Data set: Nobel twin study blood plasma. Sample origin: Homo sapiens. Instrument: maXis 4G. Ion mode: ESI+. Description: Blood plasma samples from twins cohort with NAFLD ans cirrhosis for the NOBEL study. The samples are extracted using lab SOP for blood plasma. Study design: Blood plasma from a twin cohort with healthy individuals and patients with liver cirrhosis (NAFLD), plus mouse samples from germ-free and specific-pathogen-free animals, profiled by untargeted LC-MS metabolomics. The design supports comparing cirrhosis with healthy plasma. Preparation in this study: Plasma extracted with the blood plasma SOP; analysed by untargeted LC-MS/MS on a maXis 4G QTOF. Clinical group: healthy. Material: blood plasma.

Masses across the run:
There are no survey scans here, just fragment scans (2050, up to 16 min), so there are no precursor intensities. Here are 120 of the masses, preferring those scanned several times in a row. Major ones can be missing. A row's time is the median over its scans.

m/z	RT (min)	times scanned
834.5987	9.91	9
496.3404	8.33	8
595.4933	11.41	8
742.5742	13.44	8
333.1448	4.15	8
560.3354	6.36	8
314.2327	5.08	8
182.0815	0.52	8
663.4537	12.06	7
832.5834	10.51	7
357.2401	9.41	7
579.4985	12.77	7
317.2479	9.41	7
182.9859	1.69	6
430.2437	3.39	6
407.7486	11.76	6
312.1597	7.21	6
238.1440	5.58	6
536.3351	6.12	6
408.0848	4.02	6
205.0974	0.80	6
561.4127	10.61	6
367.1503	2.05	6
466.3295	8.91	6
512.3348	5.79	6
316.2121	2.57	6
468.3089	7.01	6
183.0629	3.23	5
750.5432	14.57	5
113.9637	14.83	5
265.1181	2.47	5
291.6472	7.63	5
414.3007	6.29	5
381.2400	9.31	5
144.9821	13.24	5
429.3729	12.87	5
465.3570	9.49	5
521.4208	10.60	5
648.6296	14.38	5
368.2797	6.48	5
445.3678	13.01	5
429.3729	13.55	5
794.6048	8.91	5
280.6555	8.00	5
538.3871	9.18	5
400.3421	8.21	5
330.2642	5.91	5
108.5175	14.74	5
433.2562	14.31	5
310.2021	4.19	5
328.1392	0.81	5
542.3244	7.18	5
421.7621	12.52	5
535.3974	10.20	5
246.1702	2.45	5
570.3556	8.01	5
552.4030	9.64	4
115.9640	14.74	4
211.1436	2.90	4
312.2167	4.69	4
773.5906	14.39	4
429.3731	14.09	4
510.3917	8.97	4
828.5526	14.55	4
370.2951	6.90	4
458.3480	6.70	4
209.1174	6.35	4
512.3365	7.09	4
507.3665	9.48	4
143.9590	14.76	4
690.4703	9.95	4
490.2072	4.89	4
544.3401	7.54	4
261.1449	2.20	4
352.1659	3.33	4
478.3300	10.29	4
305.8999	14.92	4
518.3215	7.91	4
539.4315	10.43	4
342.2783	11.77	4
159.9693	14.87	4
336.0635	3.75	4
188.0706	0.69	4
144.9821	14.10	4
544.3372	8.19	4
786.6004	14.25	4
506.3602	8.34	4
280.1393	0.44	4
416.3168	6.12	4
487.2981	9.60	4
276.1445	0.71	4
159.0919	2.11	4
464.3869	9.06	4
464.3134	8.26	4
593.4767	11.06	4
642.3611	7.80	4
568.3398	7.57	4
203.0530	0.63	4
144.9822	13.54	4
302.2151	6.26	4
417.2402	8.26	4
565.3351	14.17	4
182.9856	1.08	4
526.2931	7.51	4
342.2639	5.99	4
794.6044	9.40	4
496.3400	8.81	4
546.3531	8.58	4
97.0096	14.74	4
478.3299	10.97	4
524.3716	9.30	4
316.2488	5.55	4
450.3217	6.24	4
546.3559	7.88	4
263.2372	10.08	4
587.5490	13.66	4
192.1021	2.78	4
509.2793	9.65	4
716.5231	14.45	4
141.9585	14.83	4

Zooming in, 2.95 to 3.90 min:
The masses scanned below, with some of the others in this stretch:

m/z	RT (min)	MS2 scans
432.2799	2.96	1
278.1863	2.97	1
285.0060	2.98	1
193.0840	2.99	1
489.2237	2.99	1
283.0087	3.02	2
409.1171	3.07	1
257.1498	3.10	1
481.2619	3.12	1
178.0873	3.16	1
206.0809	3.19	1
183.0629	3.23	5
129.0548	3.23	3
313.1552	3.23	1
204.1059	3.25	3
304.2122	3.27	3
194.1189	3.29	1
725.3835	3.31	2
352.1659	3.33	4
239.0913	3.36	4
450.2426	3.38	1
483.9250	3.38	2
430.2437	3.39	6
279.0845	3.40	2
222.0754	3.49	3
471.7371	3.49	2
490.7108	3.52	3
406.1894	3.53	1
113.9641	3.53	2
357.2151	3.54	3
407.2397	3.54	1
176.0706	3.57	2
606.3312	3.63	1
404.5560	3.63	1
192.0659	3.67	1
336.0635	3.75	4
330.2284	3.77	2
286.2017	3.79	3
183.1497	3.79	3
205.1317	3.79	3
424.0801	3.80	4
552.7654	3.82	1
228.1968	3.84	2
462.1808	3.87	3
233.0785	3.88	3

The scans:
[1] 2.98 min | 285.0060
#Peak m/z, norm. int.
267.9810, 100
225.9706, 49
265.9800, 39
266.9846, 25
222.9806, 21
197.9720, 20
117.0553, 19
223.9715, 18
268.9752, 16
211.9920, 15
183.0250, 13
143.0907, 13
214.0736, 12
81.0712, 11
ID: No formula scored well. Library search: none.

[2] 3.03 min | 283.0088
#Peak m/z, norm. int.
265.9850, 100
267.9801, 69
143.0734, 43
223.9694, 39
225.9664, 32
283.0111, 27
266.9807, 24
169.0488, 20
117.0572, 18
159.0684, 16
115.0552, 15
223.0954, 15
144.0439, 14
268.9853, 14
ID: Tentative composition C11H12BrN2O2+. A better scan would help confirm this.

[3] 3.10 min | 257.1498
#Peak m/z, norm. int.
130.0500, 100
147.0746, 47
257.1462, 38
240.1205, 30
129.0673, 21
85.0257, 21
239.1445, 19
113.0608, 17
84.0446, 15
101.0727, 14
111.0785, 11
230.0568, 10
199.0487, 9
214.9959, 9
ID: Likely formula C12H20N2O4 ([M+H]+, ion C12H21N2O4+).

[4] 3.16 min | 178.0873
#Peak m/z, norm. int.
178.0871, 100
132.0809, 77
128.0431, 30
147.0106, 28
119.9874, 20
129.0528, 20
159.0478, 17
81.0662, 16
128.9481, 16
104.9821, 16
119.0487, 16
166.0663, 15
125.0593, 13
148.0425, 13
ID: Precursor loses CH2O2 to 132.0809. By mass alone: 132.0809 C9H10N+, 125.0593 C7H9O2+, 119.0487 C8H7O+. No formula scored well. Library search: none.

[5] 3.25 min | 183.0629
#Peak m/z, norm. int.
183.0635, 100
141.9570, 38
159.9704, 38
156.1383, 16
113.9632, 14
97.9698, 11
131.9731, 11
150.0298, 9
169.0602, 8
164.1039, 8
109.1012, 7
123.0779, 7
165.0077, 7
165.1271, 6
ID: Likely inorganic or metal-containing ion. A better scan would help confirm this.

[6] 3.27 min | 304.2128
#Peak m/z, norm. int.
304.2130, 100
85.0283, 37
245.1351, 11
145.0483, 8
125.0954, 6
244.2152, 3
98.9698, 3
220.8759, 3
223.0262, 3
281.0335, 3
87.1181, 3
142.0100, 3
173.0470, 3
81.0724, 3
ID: Ion formula C15H30NO5+; adduct and structure open. A better scan would help confirm this.
Peaks:
- 85.0283 C4H5O2+
- 125.0954 C8H13O+ (loss of C7H17NO4)
- 304.2130 C15H30NO5+ precursor

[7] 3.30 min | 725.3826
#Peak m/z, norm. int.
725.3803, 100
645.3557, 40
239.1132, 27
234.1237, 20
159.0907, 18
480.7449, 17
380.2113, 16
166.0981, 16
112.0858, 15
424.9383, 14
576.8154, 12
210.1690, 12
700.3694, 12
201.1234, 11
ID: No formula scored well. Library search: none.

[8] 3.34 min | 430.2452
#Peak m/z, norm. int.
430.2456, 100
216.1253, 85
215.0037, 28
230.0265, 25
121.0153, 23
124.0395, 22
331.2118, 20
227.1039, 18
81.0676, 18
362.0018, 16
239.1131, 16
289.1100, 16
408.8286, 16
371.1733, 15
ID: Tentative composition C21H36NO8+. A better scan would help confirm this. Some main peaks are unassigned, so the spectrum may be mixed.

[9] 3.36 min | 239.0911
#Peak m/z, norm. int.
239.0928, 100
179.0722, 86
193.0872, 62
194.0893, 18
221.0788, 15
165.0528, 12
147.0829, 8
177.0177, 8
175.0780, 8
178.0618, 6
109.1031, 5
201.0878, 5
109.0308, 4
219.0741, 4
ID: Ion formula C12H15O5+; adduct and structure open. A better scan would help confirm this.

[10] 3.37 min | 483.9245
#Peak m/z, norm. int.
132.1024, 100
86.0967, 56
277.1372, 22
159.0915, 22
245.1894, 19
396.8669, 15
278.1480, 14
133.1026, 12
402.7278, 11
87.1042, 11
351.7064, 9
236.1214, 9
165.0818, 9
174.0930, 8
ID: By mass alone: 159.0915 C10H11N2+, 132.1024 C6H14NO2+, 86.0967 C5H12N+. No formula scored well. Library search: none.

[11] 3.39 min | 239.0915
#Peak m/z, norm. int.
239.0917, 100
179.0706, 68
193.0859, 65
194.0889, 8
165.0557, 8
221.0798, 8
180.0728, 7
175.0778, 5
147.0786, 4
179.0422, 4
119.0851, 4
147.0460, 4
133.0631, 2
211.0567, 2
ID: Likely formula C12H14O5 ([M+H]+, ion C12H15O5+). A better scan would help confirm this.
Structure candidates for C12H14O5 [M+H]+, most likely first:
- 3-carboxy-4-methyl-5-propylene-2-furanpropanoic acid, CC=Cc1oc(CCC(=O)O)c(C(=O)O)c1C (19%)
- 3,4-dimethyl-5-carboxyethyl-2-furanacrylic acid, Cc1c(C=CC(=O)O)oc(CCC(=O)O)c1C (4%)
- other (77%)
Peaks:
- 119.0851 C9H11+ (loss of C3H4O5)
- 179.0706 C10H11O3+ (loss of C2H4O2)
- 193.0859 C11H13O3+ (loss of CH2O2)
- 221.0798 C12H13O4+ (loss of H2O)
- 239.0917 C12H15O5+ precursor

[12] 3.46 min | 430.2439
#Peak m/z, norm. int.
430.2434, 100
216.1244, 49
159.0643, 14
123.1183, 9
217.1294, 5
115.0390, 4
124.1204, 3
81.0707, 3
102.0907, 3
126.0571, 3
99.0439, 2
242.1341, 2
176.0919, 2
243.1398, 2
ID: Ion formula C21H36NO8+; adduct and structure open. A better scan would help confirm this.

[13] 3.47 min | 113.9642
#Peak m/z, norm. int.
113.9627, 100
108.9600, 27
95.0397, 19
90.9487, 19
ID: Likely iron adduct ion: FeC2H4NO+. A better scan would help confirm this.

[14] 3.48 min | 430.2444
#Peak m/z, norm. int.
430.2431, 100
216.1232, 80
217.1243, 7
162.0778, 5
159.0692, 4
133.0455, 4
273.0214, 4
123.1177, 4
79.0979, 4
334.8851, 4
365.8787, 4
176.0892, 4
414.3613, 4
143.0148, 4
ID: [M+H]+ of C21H35NO8; best candidate, uncertain: COC(=O)CCC(=O)OCCN1C(C)(C)CC(OC(=O)CCC(=O)OC)CC1(C)C. A better scan would help confirm this.
Structure candidates for C21H35NO8 [M+H]+, most likely first:
- COC(=O)CCC(=O)OCCN1C(C)(C)CC(OC(=O)CCC(=O)OC)CC1(C)C (69%)
- other (31%)
Peaks:
- 123.1177 C9H15+
- 216.1232 C10H18NO4+
- 430.2431 C21H36NO8+ precursor

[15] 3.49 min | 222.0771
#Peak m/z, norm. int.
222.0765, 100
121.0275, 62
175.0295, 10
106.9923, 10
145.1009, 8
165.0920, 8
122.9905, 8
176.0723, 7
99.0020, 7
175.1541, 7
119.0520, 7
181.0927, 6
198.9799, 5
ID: Precursor loses CH2O2 to 176.0723. By mass alone: 145.1009 C11H13+. No formula scored well. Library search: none.

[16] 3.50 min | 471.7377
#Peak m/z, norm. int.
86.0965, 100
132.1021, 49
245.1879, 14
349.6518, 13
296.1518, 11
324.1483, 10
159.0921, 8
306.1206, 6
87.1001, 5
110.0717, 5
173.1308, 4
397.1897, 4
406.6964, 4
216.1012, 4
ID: By mass alone: 159.0921 C10H11N2+, 132.1021 C6H14NO2+, 86.0965 C5H12N+. No formula scored well. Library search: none.

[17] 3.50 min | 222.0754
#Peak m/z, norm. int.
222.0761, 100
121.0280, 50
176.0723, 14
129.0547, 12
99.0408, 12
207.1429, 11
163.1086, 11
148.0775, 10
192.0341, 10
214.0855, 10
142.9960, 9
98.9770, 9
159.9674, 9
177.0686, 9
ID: By mass alone: 129.0547 C6H9O3+. Ranked ion formulas (unconfirmed): C11H12NO4+, score 0.10. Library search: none.

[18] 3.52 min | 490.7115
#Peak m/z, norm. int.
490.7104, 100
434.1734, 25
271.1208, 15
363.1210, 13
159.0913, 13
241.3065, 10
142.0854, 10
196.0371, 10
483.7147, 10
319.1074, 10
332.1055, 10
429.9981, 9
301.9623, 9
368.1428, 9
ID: By mass alone: 159.0913 C10H11N2+. No formula scored well. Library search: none.

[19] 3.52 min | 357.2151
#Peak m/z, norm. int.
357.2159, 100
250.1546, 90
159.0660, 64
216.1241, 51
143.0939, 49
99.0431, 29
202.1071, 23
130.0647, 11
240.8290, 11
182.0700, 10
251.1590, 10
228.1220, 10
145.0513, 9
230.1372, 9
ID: By mass alone: 130.0647 C9H8N+. No formula scored well. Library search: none.

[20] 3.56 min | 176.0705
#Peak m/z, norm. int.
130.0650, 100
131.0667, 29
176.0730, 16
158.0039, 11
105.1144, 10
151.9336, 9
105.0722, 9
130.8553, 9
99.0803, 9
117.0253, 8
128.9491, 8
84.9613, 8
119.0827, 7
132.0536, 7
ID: Likely Indole-3-acetic acid, O=C(O)Cc1c[nH]c2ccccc12 (C10H9NO2, [M+H]+). Class: Indoles and derivatives. A better scan would help confirm this.
Structure candidates for C10H9NO2 [M+H]+, most likely first:
- Indole-3-acetic acid, O=C(O)Cc1c[nH]c2ccccc12 (71%)
- other (29%)
Peaks:
- 130.0650 C9H8N+ indolylmethyl (quinolinium)

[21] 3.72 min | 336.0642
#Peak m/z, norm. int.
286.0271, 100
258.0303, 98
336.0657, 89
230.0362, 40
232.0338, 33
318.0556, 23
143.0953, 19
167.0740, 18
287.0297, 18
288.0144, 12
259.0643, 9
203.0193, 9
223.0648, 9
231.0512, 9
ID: Ranked ion formulas (unconfirmed): C14H14N3O5S+, score 0.15. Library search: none.

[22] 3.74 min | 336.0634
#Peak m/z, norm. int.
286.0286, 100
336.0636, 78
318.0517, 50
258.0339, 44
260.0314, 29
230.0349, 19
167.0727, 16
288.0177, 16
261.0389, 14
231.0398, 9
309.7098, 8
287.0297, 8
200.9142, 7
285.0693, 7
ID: Tentative composition C16H15ClNO5+.

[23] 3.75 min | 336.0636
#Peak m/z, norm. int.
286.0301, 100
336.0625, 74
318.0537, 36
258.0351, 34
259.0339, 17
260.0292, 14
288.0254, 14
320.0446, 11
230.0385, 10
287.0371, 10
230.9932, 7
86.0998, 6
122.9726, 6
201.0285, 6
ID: Tentative composition C16H15ClNO5+. Some main peaks are unassigned, so the spectrum may be mixed.

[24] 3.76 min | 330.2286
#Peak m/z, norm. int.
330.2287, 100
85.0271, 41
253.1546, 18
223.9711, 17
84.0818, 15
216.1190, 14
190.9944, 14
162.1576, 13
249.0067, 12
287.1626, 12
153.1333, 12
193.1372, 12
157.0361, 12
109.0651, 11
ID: Tentative composition C17H32NO5+. A better scan would help confirm this.

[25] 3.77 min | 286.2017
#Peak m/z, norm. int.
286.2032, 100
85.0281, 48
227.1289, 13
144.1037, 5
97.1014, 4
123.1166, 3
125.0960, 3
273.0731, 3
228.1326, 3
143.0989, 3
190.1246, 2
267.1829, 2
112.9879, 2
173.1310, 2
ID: Precursor loses C3H9N to 227.1289. By mass alone: 125.0960 C8H13O+, 123.1166 C9H15+, 97.1014 C7H13+, 85.0281 C4H5O2+. Ranked ion formulas (unconfirmed): C15H28NO4+, score 0.40. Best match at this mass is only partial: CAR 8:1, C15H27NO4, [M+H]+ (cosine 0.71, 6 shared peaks).

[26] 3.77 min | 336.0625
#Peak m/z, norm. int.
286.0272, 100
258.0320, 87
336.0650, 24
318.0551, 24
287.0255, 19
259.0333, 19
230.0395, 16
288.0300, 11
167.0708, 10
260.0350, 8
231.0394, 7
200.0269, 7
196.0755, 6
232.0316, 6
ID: Tentatively COC(=O)c1c(C)nc(CO)c(C(=O)O)c1-c1ccccc1Cl or a related isomer (C16H14ClNO5, [M+H]+).
Structure candidates for C16H14ClNO5 [M+H]+, most likely first:
- COC(=O)c1c(C)nc(CO)c(C(=O)O)c1-c1ccccc1Cl (46%)
- COC(=O)c1c(CO)nc(C)c(C(=O)O)c1-c1ccccc1Cl (in silico) (6%)
- other (48%)
Peaks:
- 167.0708 C9H11O3+ (loss of C7H4ClNO2)
- 196.0755 C13H10NO+ (loss of C3H5ClO4)
- 200.0269 C12H7ClN+ (loss of C4H8O5)
- 258.0320 C14H9ClNO2+ (loss of C2H6O3)
- 286.0272 C15H9ClNO3+
- 336.0650 C16H15ClNO5+ precursor

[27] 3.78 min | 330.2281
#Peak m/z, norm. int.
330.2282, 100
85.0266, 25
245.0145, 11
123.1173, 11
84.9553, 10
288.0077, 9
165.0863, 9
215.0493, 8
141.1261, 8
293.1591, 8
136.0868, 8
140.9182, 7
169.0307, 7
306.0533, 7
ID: Ion formula C17H32NO5+; adduct and structure open. A better scan would help confirm this.

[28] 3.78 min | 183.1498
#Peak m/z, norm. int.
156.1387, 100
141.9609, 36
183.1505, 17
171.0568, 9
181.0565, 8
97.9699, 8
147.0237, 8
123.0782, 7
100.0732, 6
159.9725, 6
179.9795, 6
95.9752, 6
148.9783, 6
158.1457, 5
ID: Likely formula C10H18N2O ([M+H]+, ion C10H19N2O+). A better scan would help confirm this.
Peaks:
- 156.1387 C9H18NO+ (loss of HCN)
- 183.1505 C10H19N2O+ precursor

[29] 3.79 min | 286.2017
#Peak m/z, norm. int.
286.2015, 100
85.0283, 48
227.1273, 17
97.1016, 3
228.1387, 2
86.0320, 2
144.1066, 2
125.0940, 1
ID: Ion formula C15H28NO4+; adduct and structure open. A better scan would help confirm this.
Peaks:
- 85.0283 C4H5O2+
- 97.1016 C7H13+ (loss of C8H15NO4)
- 227.1273 C12H19O4+ (loss of C3H9N)
- 286.2015 C15H28NO4+ precursor

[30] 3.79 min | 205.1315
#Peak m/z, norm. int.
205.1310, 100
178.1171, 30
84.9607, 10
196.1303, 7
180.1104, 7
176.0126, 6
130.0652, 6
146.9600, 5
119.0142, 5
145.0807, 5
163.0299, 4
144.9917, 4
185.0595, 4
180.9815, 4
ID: Elutes with scan 28, and together they fit one molecule, C10H18N2O, as [M+H]+ there and [M+Na]+ here. That would make the ion C10H18N2NaO+.

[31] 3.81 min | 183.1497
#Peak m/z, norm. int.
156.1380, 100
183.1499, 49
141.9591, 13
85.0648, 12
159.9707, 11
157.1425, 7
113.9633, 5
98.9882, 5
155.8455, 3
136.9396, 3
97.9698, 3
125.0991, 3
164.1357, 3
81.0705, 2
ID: Likely formula C10H18N2O ([M+H]+, ion C10H19N2O+). A better scan would help confirm this.
Peaks:
- 85.0648 C5H9O+ (loss of C5H10N2)
- 156.1380 C9H18NO+ (loss of HCN)
- 183.1499 C10H19N2O+ precursor

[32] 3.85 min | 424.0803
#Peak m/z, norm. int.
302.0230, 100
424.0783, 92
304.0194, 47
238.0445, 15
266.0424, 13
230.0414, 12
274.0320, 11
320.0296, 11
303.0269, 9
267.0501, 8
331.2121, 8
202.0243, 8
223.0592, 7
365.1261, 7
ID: Ion formula C19H19ClNO8+; adduct and structure open. A better scan would help confirm this.

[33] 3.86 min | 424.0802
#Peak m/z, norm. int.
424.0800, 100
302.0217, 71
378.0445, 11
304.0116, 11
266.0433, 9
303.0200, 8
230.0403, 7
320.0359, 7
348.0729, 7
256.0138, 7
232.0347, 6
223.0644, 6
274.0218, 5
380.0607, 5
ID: Tentatively CCOC(=O)c1c(COCC(=O)O)nc(CO)c(C(=O)O)c1-c1ccccc1Cl or a related isomer (C19H18ClNO8, [M+H]+). A better scan would help confirm this.
Structure candidates for C19H18ClNO8 [M+H]+, most likely first:
- CCOC(=O)c1c(COCC(=O)O)nc(CO)c(C(=O)O)c1-c1ccccc1Cl (22%)
- CCOC(=O)c1c(COCC(=O)O)nc(C)c(C(=O)O)c1-c1c(O)cccc1Cl (in silico) (3%)
- other (75%)
Peaks:
- 266.0433 C9H13ClNO6+ (loss of C10H6O2)
- 302.0217 C15H9ClNO4+ (loss of C4H10O4)
- 424.0800 C19H19ClNO8+ precursor

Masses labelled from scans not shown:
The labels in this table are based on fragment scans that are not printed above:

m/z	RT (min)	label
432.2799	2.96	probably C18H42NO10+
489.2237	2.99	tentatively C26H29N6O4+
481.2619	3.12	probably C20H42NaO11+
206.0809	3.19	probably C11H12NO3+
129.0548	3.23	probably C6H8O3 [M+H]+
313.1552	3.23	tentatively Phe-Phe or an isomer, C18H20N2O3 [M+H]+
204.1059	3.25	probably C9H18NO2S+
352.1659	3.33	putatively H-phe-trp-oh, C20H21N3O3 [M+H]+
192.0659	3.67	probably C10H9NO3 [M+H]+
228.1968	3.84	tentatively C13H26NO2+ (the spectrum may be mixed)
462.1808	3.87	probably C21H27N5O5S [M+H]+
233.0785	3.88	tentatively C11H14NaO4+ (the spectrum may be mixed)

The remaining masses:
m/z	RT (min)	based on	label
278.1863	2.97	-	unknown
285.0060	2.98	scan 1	unknown
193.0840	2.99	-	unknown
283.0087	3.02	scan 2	tentatively C11H12BrN2O2+
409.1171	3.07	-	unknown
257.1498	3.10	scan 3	probably C12H20N2O4 [M+H]+
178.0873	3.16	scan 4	unknown
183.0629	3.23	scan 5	probably an inorganic or metal-containing ion
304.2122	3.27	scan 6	probably C15H30NO5+
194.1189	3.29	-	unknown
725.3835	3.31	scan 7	unknown
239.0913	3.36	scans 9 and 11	probably C12H14O5 [M+H]+
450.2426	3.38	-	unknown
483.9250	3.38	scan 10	unknown
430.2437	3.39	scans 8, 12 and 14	tentatively COC(=O)CCC(=O)OCCN1C(C)(C)CC(OC(=O)CCC(=O)OC)CC1(C)C, C21H35NO8 [M+H]+, usually a lab contaminant
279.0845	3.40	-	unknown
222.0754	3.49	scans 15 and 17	unknown
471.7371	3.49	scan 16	unknown
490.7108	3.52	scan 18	unknown
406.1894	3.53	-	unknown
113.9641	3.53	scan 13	probably an iron adduct ion
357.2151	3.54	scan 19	unknown
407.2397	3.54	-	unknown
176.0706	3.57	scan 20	likely Indole-3-acetic acid, C10H9NO2 [M+H]+
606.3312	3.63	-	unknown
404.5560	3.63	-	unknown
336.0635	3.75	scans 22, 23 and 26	tentatively COC(=O)c1c(C)nc(CO)c(C(=O)O)c1-c1ccccc1Cl or an isomer, C16H14ClNO5 [M+H]+
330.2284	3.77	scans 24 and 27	tentatively C17H32NO5+
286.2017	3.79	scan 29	probably C15H28NO4+
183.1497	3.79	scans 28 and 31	probably C10H18N2O [M+H]+
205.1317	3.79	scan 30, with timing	probably [M+Na]+ of the molecule that gives 183.1497 (C10H18N2O)
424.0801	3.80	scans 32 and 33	tentatively CCOC(=O)c1c(COCC(=O)O)nc(CO)c(C(=O)O)c1-c1ccccc1Cl or an isomer, C19H18ClNO8 [M+H]+
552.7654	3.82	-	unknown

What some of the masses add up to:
- At 3.79 min, 2 masses probably come from one molecule, C10H18N2O: 183.1497 [M+H]+ and 205.1317 [M+Na]+.